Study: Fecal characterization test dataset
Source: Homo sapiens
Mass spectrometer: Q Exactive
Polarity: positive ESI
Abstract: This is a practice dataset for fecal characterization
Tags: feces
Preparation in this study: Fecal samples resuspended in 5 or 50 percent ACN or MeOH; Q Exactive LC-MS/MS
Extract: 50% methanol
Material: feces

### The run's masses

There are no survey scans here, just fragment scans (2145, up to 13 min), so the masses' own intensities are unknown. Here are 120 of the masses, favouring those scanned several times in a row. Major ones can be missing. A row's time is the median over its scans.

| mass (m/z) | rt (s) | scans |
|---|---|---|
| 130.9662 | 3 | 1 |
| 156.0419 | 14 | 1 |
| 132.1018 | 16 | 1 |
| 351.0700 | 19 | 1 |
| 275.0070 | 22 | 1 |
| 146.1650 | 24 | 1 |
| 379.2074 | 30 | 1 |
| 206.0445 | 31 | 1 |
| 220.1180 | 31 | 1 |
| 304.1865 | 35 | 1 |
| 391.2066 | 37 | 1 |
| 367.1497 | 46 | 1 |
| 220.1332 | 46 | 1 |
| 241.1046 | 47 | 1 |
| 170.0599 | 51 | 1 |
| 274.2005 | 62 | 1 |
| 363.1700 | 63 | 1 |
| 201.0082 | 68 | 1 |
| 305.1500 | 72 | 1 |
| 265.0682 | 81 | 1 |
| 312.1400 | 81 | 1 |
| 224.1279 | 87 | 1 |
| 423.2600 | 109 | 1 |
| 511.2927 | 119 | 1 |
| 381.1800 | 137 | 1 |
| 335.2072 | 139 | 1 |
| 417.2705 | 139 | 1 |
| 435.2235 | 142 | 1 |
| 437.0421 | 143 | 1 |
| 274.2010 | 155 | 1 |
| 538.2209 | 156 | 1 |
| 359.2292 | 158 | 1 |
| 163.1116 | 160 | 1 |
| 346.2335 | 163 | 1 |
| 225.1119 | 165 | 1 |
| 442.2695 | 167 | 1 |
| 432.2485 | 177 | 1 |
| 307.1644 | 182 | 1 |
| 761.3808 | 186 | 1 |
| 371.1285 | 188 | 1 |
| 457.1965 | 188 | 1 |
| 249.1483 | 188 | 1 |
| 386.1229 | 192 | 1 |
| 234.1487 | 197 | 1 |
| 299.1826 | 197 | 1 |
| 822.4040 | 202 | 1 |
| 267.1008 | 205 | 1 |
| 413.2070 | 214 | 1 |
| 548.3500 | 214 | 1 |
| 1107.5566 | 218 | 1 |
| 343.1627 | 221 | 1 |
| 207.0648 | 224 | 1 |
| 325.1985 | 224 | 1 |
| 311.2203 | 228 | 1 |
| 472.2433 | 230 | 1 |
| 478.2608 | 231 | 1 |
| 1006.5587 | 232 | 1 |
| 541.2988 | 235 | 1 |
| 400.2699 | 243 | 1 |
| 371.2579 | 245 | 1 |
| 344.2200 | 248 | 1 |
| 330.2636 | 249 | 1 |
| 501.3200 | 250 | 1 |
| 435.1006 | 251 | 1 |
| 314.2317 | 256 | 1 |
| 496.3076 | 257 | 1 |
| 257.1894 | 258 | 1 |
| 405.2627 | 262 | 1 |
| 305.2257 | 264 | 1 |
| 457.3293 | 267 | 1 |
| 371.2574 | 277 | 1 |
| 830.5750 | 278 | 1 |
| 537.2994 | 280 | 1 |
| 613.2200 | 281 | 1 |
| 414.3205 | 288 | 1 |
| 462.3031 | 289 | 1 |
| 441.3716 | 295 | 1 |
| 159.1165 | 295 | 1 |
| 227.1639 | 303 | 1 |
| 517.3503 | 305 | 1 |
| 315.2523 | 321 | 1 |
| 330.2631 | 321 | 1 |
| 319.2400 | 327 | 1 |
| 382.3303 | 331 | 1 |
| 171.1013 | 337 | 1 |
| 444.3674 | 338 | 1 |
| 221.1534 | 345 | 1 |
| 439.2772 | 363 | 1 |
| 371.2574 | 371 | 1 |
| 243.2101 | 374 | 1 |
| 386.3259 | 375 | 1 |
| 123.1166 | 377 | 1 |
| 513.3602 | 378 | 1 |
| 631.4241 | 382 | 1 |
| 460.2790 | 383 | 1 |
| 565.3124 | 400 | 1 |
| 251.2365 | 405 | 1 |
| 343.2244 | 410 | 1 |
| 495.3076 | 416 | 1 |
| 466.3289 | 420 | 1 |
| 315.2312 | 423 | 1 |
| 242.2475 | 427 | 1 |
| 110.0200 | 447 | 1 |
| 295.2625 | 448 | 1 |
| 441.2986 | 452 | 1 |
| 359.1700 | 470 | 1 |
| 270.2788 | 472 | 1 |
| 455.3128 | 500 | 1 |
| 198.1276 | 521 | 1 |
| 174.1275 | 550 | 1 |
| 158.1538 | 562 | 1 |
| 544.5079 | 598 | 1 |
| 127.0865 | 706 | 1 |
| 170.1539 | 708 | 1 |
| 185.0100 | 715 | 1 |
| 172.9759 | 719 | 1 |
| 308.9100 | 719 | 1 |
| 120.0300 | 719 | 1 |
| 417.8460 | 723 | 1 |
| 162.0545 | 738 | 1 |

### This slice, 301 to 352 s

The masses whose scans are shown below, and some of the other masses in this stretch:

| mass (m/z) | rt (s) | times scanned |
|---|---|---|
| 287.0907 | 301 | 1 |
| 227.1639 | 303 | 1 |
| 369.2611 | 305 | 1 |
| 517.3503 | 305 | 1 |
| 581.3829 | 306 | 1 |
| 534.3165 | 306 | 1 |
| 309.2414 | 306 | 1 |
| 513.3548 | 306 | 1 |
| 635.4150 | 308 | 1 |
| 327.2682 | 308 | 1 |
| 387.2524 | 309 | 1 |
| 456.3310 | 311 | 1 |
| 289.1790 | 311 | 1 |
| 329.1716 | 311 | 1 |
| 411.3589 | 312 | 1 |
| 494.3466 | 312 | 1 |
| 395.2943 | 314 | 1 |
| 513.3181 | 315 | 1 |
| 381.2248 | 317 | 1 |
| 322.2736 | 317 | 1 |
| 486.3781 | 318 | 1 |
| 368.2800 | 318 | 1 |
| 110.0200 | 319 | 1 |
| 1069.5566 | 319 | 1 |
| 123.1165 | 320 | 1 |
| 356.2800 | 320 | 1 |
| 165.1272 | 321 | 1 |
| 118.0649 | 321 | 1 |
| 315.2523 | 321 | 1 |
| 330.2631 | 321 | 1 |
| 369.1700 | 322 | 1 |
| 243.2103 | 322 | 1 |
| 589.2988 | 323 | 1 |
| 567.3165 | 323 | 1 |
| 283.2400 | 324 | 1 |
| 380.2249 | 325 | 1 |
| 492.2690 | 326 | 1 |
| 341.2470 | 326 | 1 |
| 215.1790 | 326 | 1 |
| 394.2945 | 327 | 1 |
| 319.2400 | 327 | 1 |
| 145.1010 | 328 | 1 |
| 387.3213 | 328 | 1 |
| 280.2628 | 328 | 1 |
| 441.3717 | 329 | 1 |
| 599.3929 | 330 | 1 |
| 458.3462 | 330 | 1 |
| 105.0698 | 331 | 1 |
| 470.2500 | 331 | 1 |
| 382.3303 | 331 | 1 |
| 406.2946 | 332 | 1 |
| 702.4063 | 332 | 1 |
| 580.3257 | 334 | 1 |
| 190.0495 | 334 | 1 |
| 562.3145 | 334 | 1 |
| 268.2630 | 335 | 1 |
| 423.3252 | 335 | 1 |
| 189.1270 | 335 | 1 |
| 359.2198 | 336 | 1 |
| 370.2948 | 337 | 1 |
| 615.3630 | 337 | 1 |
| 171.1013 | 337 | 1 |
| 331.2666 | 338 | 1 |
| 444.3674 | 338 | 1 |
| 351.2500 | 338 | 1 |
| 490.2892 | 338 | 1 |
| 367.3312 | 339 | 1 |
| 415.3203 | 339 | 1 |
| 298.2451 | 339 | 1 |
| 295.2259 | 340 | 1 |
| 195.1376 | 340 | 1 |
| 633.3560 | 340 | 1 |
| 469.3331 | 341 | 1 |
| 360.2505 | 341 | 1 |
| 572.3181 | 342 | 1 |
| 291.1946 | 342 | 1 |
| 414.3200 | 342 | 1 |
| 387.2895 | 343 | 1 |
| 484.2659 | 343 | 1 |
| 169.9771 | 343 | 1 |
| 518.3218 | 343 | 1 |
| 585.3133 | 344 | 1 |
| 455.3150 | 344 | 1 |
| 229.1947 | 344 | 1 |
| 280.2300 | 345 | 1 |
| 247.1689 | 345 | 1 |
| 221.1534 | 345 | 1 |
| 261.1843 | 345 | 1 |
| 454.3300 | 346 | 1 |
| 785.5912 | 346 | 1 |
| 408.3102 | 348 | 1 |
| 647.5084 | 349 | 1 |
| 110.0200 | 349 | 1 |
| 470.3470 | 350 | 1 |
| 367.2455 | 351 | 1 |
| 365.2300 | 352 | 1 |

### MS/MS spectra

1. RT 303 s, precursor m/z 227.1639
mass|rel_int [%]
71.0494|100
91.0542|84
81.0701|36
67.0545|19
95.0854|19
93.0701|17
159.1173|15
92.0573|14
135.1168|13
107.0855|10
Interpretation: C13H23O3+; most likely C13H22O3 as [M+H]+. No structure assigned. (p = 0.72).
Peak formulas, by exact mass:
  67.0545 C5H7+
  71.0494 C4H7O+
  81.0701 C6H9+
  91.0542 C7H7+
  93.0701 C7H9+
  95.0854 C7H11+
  107.0855 C8H11+
  135.1168 C10H15+
  159.1173 C12H15+

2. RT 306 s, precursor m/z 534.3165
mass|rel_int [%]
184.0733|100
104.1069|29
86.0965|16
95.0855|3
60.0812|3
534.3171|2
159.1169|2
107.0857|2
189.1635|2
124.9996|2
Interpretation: Tentatively the lipid PC 18:2 (C26H48NO8P, [M+H]+). (p = 0.69).
Peak formulas, by exact mass:
  86.0965 C5H12N+
  104.1069 C5H14NO+
  184.0733 C5H15NO4P+
  534.3171 C26H49NO8P+ precursor

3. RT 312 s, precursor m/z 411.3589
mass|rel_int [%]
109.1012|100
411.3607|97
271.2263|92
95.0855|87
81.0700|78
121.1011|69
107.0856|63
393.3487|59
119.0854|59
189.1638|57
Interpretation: Mass differences fit H2O to 393.3487. Candidate ion formulas, none certain: C24H47N2O3+ 0.77. Top candidate: [M+H]+ of C24H46N2O3. If C24H47N2O3+: fragment formulas: 393.3487 C24H45N2O2+, 271.2263 C16H31O3+, 189.1638 C14H21+, 121.1011 C9H13+, 119.0854 C9H11+, 109.1012 C8H13+, 107.0856 C8H11+, 95.0855 C7H11+, 81.0700 C6H9+. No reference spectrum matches.

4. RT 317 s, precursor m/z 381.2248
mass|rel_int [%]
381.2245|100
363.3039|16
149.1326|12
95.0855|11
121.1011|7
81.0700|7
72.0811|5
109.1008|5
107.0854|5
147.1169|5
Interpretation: By mass alone: 149.1326 C11H17+, 147.1169 C11H15+, 121.1011 C9H13+, 109.1008 C8H13+, 107.0854 C8H11+, 95.0855 C7H11+, 81.0700 C6H9+, 72.0811 C4H10N+. No formula scored well. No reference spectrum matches.

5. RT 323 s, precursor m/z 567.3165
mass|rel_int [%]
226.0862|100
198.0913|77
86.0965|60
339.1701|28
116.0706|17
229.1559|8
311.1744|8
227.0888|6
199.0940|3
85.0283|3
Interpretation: C31H43N4O6+; most likely C31H42N4O6 as [M+H]+. No structure assigned. This ion alone may not settle the call. (p = 0.75).
Peak formulas, by exact mass:
  86.0965 C5H12N+
  116.0706 C5H10NO2+
  198.0913 C13H12NO+
  226.0862 C14H12NO2+
  311.1744 C19H23N2O2+
  339.1701 C20H23N2O3+

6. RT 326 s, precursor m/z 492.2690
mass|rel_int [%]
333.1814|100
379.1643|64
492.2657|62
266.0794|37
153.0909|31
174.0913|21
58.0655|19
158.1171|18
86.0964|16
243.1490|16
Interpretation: By mass alone: 86.0964 C5H12N+, 58.0655 C3H8N+. Candidate ion formulas, none certain: C25H38N3O7+ 0.34. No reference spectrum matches.

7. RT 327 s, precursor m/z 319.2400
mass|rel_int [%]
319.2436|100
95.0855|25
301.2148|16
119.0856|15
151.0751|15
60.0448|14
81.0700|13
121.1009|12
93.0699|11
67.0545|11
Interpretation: Tentative composition C24H31+. This ion alone may not settle the call. (p = 0.54).
Peak formulas, by exact mass:
  67.0545 C5H7+
  81.0700 C6H9+
  93.0699 C7H9+
  95.0855 C7H11+
  119.0856 C9H11+
  121.1009 C9H13+
  319.2436 C24H31+ precursor

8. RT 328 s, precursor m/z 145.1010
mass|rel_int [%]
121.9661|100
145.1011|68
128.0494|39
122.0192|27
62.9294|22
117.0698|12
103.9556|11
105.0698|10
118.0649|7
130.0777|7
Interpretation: Composition C11H13+; not identified further. A better scan would help confirm this. Much of the strong signal is not assigned to this ion.

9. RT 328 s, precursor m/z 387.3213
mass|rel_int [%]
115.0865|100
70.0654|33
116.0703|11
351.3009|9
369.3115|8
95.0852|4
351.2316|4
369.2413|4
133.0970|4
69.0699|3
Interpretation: [M+H]+ of C21H42N2O4; a weak lead is 3-hydroxyhexadecanoyl ornithine, CCCCCCCCCCCCCC(O)CC(=O)NC(CCCN)C(=O)O or something close to it. (p = 0.56).
Peak formulas, by exact mass:
  70.0654 C4H8N+
  95.0852 C7H11+
  115.0865 C5H11N2O+
  116.0703 C5H10NO2+
  351.3009 C21H39N2O2+
  369.3115 C21H41N2O3+

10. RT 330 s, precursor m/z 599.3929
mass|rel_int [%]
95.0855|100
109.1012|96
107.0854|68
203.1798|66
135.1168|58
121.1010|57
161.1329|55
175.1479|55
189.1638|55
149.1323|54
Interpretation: [M+H-2H2O]+ of C36H58O9; a weak lead is soyasapogenol B 3-O-beta-glucuronide, CC1(C)CC(O)C2(C)CCC3(C)C(=CCC4C5(C)CCC(OC6OC(C(=O)O)C(O)C(O)C6O)C(C)(CO)C5CCC43C)C2C1 or something close to it. (p = 0.50).
Ranked candidates for C36H58O9 [M+H-2H2O]+:
  soyasapogenol B 3-O-beta-glucuronide, CC1(C)CC(O)C2(C)CCC3(C)C(=CCC4C5(C)CCC(OC6OC(C(=O)O)C(O)C(O)C6O)C(C)(CO)C5CCC43C)C2C1: 0.24
  none of these: 0.76
Peak formulas, by exact mass:
  95.0855 C7H11+
  107.0854 C8H11+
  109.1012 C8H13+
  121.1010 C9H13+
  135.1168 C10H15+
  149.1323 C11H17+
  161.1329 C12H17+
  175.1479 C13H19+
  189.1638 C14H21+
  203.1798 C15H23+

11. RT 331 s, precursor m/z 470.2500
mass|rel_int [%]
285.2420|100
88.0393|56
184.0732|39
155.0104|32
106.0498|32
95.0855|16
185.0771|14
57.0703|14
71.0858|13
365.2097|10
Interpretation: Tentatively the lipid LPS 14:0 (C20H40NO9P, [M+H]+). (p = 0.57).
Peak formulas, by exact mass:
  57.0703 C4H9+
  71.0858 C5H11+
  88.0393 C3H6NO2+
  95.0855 C7H11+
  106.0498 C3H8NO3+
  155.0104 C3H8O5P+
  184.0732 C5H15NO4P+
  285.2420 C17H33O3+
  365.2097 C17H34O6P+

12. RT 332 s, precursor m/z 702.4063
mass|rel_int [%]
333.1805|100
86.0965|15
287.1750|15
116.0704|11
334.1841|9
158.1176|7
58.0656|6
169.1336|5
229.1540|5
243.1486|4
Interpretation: C36H56N5O9+; most likely C36H55N5O9 as [M+H]+. No structure assigned. A better scan would help confirm this. (p = 0.71).
Peak formulas, by exact mass:
  58.0656 C3H8N+
  86.0965 C5H12N+
  116.0704 C5H10NO2+
  158.1176 C8H16NO2+
  169.1336 C9H17N2O+
  229.1540 C11H21N2O3+
  287.1750 C17H23N2O2+
  333.1805 C18H25N2O4+

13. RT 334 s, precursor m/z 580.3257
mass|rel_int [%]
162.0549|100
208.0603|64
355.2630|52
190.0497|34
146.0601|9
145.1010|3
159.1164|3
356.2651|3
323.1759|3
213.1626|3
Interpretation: Candidate ion formulas, none certain: C34H46NO7+ 0.64. If C34H46NO7+: fragment formulas: 355.2630 C24H35O2+, 208.0603 C10H10NO4+, 190.0497 C10H8NO3+, 162.0549 C9H8NO2+, 146.0601 C9H8NO+. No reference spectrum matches.

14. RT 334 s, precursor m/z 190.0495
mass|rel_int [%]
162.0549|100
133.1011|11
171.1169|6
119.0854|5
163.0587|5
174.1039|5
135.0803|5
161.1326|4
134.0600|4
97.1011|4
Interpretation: Tentatively Kynurenic acid, O=C(O)c1cc(=O)c2ccccc2[nH]1 (C10H7NO3, [M+H]+). (p = 0.54).
Ranked candidates for C10H7NO3 [M+H]+:
  Kynurenic acid, O=C(O)c1cc(=O)c2ccccc2[nH]1: 0.54
  none of these: 0.46
Peak formulas, by exact mass:
  162.0549 C9H8NO2+

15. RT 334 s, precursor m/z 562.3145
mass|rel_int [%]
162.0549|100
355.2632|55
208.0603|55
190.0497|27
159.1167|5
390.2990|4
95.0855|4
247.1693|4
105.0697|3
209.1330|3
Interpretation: Candidate ion formulas, none certain: C34H44NO6+ 0.44. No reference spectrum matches.

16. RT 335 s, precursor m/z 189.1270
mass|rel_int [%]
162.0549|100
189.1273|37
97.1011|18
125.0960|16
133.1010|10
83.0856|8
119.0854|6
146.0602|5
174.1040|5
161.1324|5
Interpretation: Composition C13H17O+; not identified further. Much of the strong signal is not assigned to this ion.

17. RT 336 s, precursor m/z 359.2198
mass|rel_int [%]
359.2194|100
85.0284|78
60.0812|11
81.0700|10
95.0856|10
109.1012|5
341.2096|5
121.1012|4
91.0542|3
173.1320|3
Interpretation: Tentative composition C20H32NaO4+. (p = 0.53).
Peak formulas, by exact mass:
  81.0700 C6H9+
  85.0284 C4H5O2+
  91.0542 C7H7+
  95.0856 C7H11+
  109.1012 C8H13+
  121.1012 C9H13+
  341.2096 C20H30NaO3+
  359.2194 C20H32NaO4+ precursor

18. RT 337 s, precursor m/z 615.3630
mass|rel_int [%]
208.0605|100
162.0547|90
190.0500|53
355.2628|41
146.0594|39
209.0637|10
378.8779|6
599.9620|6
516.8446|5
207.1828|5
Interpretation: Tentative composition C34H51N2O8+. (p = 0.65).
Peak formulas, by exact mass:
  146.0594 C9H8NO+
  162.0547 C9H8NO2+
  190.0500 C10H8NO3+
  208.0605 C10H10NO4+
  355.2628 C24H35O2+

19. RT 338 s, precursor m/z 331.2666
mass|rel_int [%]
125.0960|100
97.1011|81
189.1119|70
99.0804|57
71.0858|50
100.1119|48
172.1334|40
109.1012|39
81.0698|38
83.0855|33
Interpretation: By mass alone: 125.0960 C8H13O+, 109.1012 C8H13+, 100.1119 C6H14N+, 99.0804 C6H11O+, 97.1011 C7H13+, 83.0855 C6H11+, 81.0698 C6H9+, 71.0858 C5H11+. No formula scored well. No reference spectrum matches.

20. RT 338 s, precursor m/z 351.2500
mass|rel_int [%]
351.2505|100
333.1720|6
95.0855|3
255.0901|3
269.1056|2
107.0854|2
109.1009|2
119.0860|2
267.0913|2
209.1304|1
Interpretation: By mass alone: 119.0860 C9H11+, 109.1009 C8H13+, 107.0854 C8H11+, 95.0855 C7H11+. No formula scored well. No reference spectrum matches.

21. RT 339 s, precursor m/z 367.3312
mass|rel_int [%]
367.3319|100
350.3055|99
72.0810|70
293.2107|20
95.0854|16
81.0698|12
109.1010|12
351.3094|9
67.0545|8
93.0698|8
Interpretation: Tentatively the lipid FA 18:2;O amide of putrescine (C22H42N2O2, [M+H]+). (p = 0.68).
Peak formulas, by exact mass:
  67.0545 C5H7+
  72.0810 C4H10N+
  81.0698 C6H9+
  93.0698 C7H9+
  95.0854 C7H11+
  109.1010 C8H13+
  350.3055 C22H40NO2+
  367.3319 C22H43N2O2+ precursor

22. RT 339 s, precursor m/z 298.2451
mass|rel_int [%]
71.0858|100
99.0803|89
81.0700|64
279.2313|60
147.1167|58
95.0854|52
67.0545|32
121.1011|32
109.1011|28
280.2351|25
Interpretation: Tentative composition C18H33O3+. The selected precursor is its M+1 isotope peak. (p = 0.69)

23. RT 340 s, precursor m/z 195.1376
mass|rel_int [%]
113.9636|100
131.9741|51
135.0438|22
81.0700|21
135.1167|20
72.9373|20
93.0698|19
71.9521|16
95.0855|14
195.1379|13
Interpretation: Composition C12H19O2+; not identified further. Much of the strong signal is not assigned to this ion.

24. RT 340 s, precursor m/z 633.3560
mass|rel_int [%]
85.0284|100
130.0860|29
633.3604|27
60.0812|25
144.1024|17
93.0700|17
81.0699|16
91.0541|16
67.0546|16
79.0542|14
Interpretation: By mass alone: 144.1024 C7H14NO2+, 130.0860 C6H12NO2+, 93.0700 C7H9+, 91.0541 C7H7+, 85.0284 C4H5O2+, 81.0699 C6H9+, 79.0542 C6H7+, 67.0546 C5H7+, 60.0812 C3H10N+. Candidate ion formulas, none certain: C34H53N2O7S+ 0.35. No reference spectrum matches.

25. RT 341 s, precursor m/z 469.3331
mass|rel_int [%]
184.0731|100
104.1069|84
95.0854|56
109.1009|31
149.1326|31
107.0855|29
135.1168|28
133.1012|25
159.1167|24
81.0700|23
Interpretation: By mass alone: 159.1167 C12H15+, 149.1326 C11H17+, 135.1168 C10H15+, 133.1012 C10H13+, 109.1009 C8H13+, 107.0855 C8H11+, 104.1069 C5H14NO+, 95.0854 C7H11+, 81.0700 C6H9+. No formula scored well. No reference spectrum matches.

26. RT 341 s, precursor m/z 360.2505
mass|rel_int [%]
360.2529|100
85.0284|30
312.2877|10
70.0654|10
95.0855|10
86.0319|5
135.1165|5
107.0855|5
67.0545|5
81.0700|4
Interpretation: Tentative composition C22H34NO3+. (p = 0.78).
Peak formulas, by exact mass:
  67.0545 C5H7+
  70.0654 C4H8N+
  81.0700 C6H9+
  85.0284 C4H5O2+
  95.0855 C7H11+
  107.0855 C8H11+
  135.1165 C10H15+
  360.2529 C22H34NO3+ precursor

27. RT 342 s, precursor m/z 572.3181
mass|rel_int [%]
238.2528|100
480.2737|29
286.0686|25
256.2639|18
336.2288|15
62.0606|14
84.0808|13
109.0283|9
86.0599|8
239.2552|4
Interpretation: By mass alone: 109.0283 C6H5O2+, 86.0599 C4H8NO+, 84.0808 C5H10N+, 62.0606 C2H8NO+. Candidate ion formulas, none certain: C25H51NO11P+ 0.39; C30H47NNaO8+ 0.12. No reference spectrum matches.

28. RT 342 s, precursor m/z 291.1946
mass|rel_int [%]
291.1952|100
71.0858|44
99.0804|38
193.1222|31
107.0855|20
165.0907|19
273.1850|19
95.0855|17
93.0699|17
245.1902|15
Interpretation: Tentatively the lipid FA 18:4;O2 (C18H28O4, [M+H-H2O]+). (p = 0.53).
Peak formulas, by exact mass:
  71.0858 C5H11+
  93.0699 C7H9+
  95.0855 C7H11+
  99.0804 C6H11O+
  107.0855 C8H11+
  165.0907 C10H13O2+
  193.1222 C12H17O2+
  245.1902 C17H25O+
  273.1850 C18H25O2+
  291.1952 C18H27O3+ precursor

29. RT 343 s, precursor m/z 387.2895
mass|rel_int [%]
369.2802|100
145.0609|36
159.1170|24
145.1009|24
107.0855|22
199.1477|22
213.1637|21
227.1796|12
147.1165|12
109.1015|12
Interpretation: Composition C25H39O3+; not identified further. (p = 1.00).
Peak formulas, by exact mass:
  107.0855 C8H11+
  109.1015 C8H13+
  145.1009 C11H13+
  147.1165 C11H15+
  159.1170 C12H15+
  199.1477 C15H19+
  213.1637 C16H21+
  227.1796 C17H23+

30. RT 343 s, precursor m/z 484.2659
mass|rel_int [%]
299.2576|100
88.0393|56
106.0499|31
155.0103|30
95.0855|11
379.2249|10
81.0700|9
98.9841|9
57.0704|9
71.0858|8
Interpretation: Tentatively the lipid LPS 15:0 (C21H42NO9P, [M+H]+). (p = 0.60).
Peak formulas, by exact mass:
  57.0704 C4H9+
  71.0858 C5H11+
  81.0700 C6H9+
  88.0393 C3H6NO2+
  95.0855 C7H11+
  98.9841 H4O4P+
  106.0499 C3H8NO3+
  155.0103 C3H8O5P+
  299.2576 C18H35O3+
  379.2249 C18H36O6P+

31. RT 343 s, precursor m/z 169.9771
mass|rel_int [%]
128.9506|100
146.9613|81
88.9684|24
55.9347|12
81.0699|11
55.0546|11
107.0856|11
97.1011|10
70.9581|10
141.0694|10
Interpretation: Likely iron adduct ion: FeC4H6N2O2+. (p = 0.94)

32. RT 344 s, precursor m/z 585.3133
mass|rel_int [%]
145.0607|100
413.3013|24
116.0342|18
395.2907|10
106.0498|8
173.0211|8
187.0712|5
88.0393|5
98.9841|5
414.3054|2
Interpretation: C25H50N2O11P+; most likely C25H49N2O11P as [M+H]+. No structure assigned. (p = 0.74).
Ranked candidates for C25H49N2O11P [M+H]+:
  CC(C)CCCCCCCCCCCC(O)CC(=O)NCC(=O)NC(COP(=O)(O)OCC(O)CO)C(=O)O (in silico): 0.15
  none of these: 0.85
Peak formulas, by exact mass:
  88.0393 C3H6NO2+
  98.9841 H4O4P+
  106.0498 C3H8NO3+
  116.0342 C4H6NO3+
  145.0607 C5H9N2O3+
  173.0211 C3H10O6P+
  187.0712 C7H11N2O4+

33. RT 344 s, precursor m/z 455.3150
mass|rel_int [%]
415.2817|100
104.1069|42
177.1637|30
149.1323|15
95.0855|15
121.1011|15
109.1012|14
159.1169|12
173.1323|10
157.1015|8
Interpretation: Tentative composition C29H43O4+.

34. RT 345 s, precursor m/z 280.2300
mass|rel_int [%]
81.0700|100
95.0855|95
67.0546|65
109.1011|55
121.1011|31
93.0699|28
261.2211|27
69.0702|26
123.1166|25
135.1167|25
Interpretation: By mass alone: 69.0702 C5H9+, 67.0546 C5H7+. No formula scored well. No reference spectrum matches.

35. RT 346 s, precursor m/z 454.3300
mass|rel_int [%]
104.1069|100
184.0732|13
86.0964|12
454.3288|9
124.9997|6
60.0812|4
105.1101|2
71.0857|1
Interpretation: Likely the lipid LPC O-14:0 (C22H48NO6P, [M+H]+). (p = 0.81).
Peak formulas, by exact mass:
  60.0812 C3H10N+
  86.0964 C5H12N+
  104.1069 C5H14NO+
  124.9997 C2H6O4P+
  184.0732 C5H15NO4P+
  454.3288 C22H49NO6P+ precursor

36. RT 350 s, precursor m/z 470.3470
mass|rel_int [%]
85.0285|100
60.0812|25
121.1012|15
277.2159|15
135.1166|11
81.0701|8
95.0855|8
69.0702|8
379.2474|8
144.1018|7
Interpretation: Lipid: CAR 19:2;O2 (C26H47NO6, [M+H]+). The places of the oxygens and of any double bond are not determined.
Peak formulas, by exact mass:
  60.0812 C3H10N+
  69.0702 C5H9+
  81.0701 C6H9+
  85.0285 C4H5O2+
  95.0855 C7H11+
  121.1012 C9H13+
  135.1166 C10H15+
  144.1018 C7H14NO2+
  277.2159 C18H29O2+

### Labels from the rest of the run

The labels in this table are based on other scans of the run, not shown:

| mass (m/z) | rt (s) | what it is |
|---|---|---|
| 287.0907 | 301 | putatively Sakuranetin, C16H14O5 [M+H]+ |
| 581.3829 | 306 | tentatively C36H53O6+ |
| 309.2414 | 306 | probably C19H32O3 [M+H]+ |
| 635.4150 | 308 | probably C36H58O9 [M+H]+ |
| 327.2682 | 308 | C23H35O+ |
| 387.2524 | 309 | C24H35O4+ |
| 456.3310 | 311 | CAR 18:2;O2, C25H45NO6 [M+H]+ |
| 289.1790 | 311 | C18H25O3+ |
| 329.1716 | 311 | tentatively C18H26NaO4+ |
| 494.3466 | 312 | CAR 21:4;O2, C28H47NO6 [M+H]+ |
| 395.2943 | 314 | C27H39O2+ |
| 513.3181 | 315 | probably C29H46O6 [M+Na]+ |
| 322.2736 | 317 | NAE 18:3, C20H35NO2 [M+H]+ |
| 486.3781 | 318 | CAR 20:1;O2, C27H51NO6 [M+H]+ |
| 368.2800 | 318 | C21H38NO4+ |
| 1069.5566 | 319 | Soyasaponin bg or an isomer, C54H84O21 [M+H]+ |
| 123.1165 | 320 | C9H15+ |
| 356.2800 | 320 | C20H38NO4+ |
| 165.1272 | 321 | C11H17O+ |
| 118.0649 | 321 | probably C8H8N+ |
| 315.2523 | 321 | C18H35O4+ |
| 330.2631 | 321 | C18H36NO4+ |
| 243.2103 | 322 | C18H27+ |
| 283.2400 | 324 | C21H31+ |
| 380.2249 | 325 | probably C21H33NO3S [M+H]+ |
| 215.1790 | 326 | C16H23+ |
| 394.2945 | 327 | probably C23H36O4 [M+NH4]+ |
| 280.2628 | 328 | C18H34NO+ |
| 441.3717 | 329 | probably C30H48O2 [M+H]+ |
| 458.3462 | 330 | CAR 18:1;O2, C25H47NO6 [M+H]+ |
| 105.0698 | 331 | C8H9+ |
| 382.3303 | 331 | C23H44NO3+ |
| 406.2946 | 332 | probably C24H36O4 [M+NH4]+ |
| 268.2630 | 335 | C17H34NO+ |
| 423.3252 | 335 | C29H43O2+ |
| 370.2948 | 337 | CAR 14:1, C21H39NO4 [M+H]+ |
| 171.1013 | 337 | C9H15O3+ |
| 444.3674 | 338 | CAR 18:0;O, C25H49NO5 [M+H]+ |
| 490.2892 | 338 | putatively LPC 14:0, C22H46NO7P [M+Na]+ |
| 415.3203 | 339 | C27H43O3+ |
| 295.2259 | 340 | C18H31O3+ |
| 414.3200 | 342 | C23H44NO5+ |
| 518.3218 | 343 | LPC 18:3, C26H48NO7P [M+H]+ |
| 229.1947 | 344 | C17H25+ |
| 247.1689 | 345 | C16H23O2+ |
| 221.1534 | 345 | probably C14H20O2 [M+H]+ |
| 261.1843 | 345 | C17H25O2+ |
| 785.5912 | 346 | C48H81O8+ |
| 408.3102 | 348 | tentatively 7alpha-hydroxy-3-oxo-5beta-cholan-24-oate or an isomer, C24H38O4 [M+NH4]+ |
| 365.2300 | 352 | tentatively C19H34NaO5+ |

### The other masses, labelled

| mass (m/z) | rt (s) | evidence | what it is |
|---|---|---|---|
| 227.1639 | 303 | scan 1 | probably C13H22O3 [M+H]+ |
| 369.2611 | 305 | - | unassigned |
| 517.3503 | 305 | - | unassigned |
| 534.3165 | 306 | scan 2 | tentatively PC 18:2, C26H48NO8P [M+H]+ |
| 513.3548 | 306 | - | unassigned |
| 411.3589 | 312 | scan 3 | unassigned |
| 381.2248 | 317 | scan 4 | unassigned |
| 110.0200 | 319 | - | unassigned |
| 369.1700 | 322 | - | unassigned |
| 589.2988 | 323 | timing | probably [M+Na]+ of the molecule that gives 567.3165 (C31H42N4O6) |
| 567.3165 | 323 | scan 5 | probably C31H42N4O6 [M+H]+ |
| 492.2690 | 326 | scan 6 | unassigned |
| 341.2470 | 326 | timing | probably [M+H-2H2O]+ of the molecule that gives 394.2945 (C23H36O4) |
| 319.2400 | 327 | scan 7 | tentatively C24H31+ |
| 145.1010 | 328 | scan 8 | probably C11H13+ (the spectrum may be mixed) |
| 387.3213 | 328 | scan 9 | tentatively 3-hydroxyhexadecanoyl ornithine or an isomer, C21H42N2O4 [M+H]+ |
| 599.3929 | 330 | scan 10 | tentatively soyasapogenol B 3-O-beta-glucuronide or an isomer, C36H58O9 [M+H-2H2O]+ |
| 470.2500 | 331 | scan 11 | tentatively LPS 14:0, C20H40NO9P [M+H]+ |
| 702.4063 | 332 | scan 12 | probably C36H55N5O9 [M+H]+ |
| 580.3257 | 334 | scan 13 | unassigned |
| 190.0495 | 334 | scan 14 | tentatively Kynurenic acid, C10H7NO3 [M+H]+ |
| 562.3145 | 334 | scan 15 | unassigned |
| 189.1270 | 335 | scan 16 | probably C13H17O+ (the spectrum may be mixed) |
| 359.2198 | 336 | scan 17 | tentatively C20H32NaO4+ |
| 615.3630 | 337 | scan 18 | tentatively C34H51N2O8+ |
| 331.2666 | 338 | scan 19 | unassigned |
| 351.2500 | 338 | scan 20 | unassigned |
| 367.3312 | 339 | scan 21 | tentatively FA 18:2;O amide of putrescine, C22H42N2O2 [M+H]+ |
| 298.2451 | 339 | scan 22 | perhaps an isotope peak of C18H33O3+ |
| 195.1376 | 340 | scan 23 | probably C12H19O2+ (the spectrum may be mixed) |
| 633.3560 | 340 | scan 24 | unassigned |
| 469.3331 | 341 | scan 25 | unassigned |
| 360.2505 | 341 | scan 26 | tentatively C22H34NO3+ |
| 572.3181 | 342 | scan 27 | unassigned |
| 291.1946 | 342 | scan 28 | tentatively FA 18:4;O2, C18H28O4 [M+H-H2O]+ |
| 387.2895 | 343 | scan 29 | C25H39O3+ |
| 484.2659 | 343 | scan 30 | tentatively LPS 15:0, C21H42NO9P [M+H]+ |
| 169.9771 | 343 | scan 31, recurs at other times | probably an iron adduct ion (perhaps background, or a peak's tail) |
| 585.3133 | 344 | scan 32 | probably C25H49N2O11P [M+H]+ |
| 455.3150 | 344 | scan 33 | tentatively C29H43O4+ |
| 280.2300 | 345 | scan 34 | unassigned |
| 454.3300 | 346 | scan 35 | likely LPC O-14:0, C22H48NO6P [M+H]+ |
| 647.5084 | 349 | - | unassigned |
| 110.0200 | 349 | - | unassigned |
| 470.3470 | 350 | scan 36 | CAR 19:2;O2, C26H47NO6 [M+H]+ |
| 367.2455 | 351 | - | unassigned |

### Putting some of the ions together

- At 323 s, 2 masses probably come from one molecule, C31H42N4O6: 567.3165 [M+H]+ and 589.2988 [M+Na]+.
- At 327 s, 2 masses probably come from one molecule, C23H36O4: 394.2945 [M+NH4]+ and 341.2470 [M+H-2H2O]+.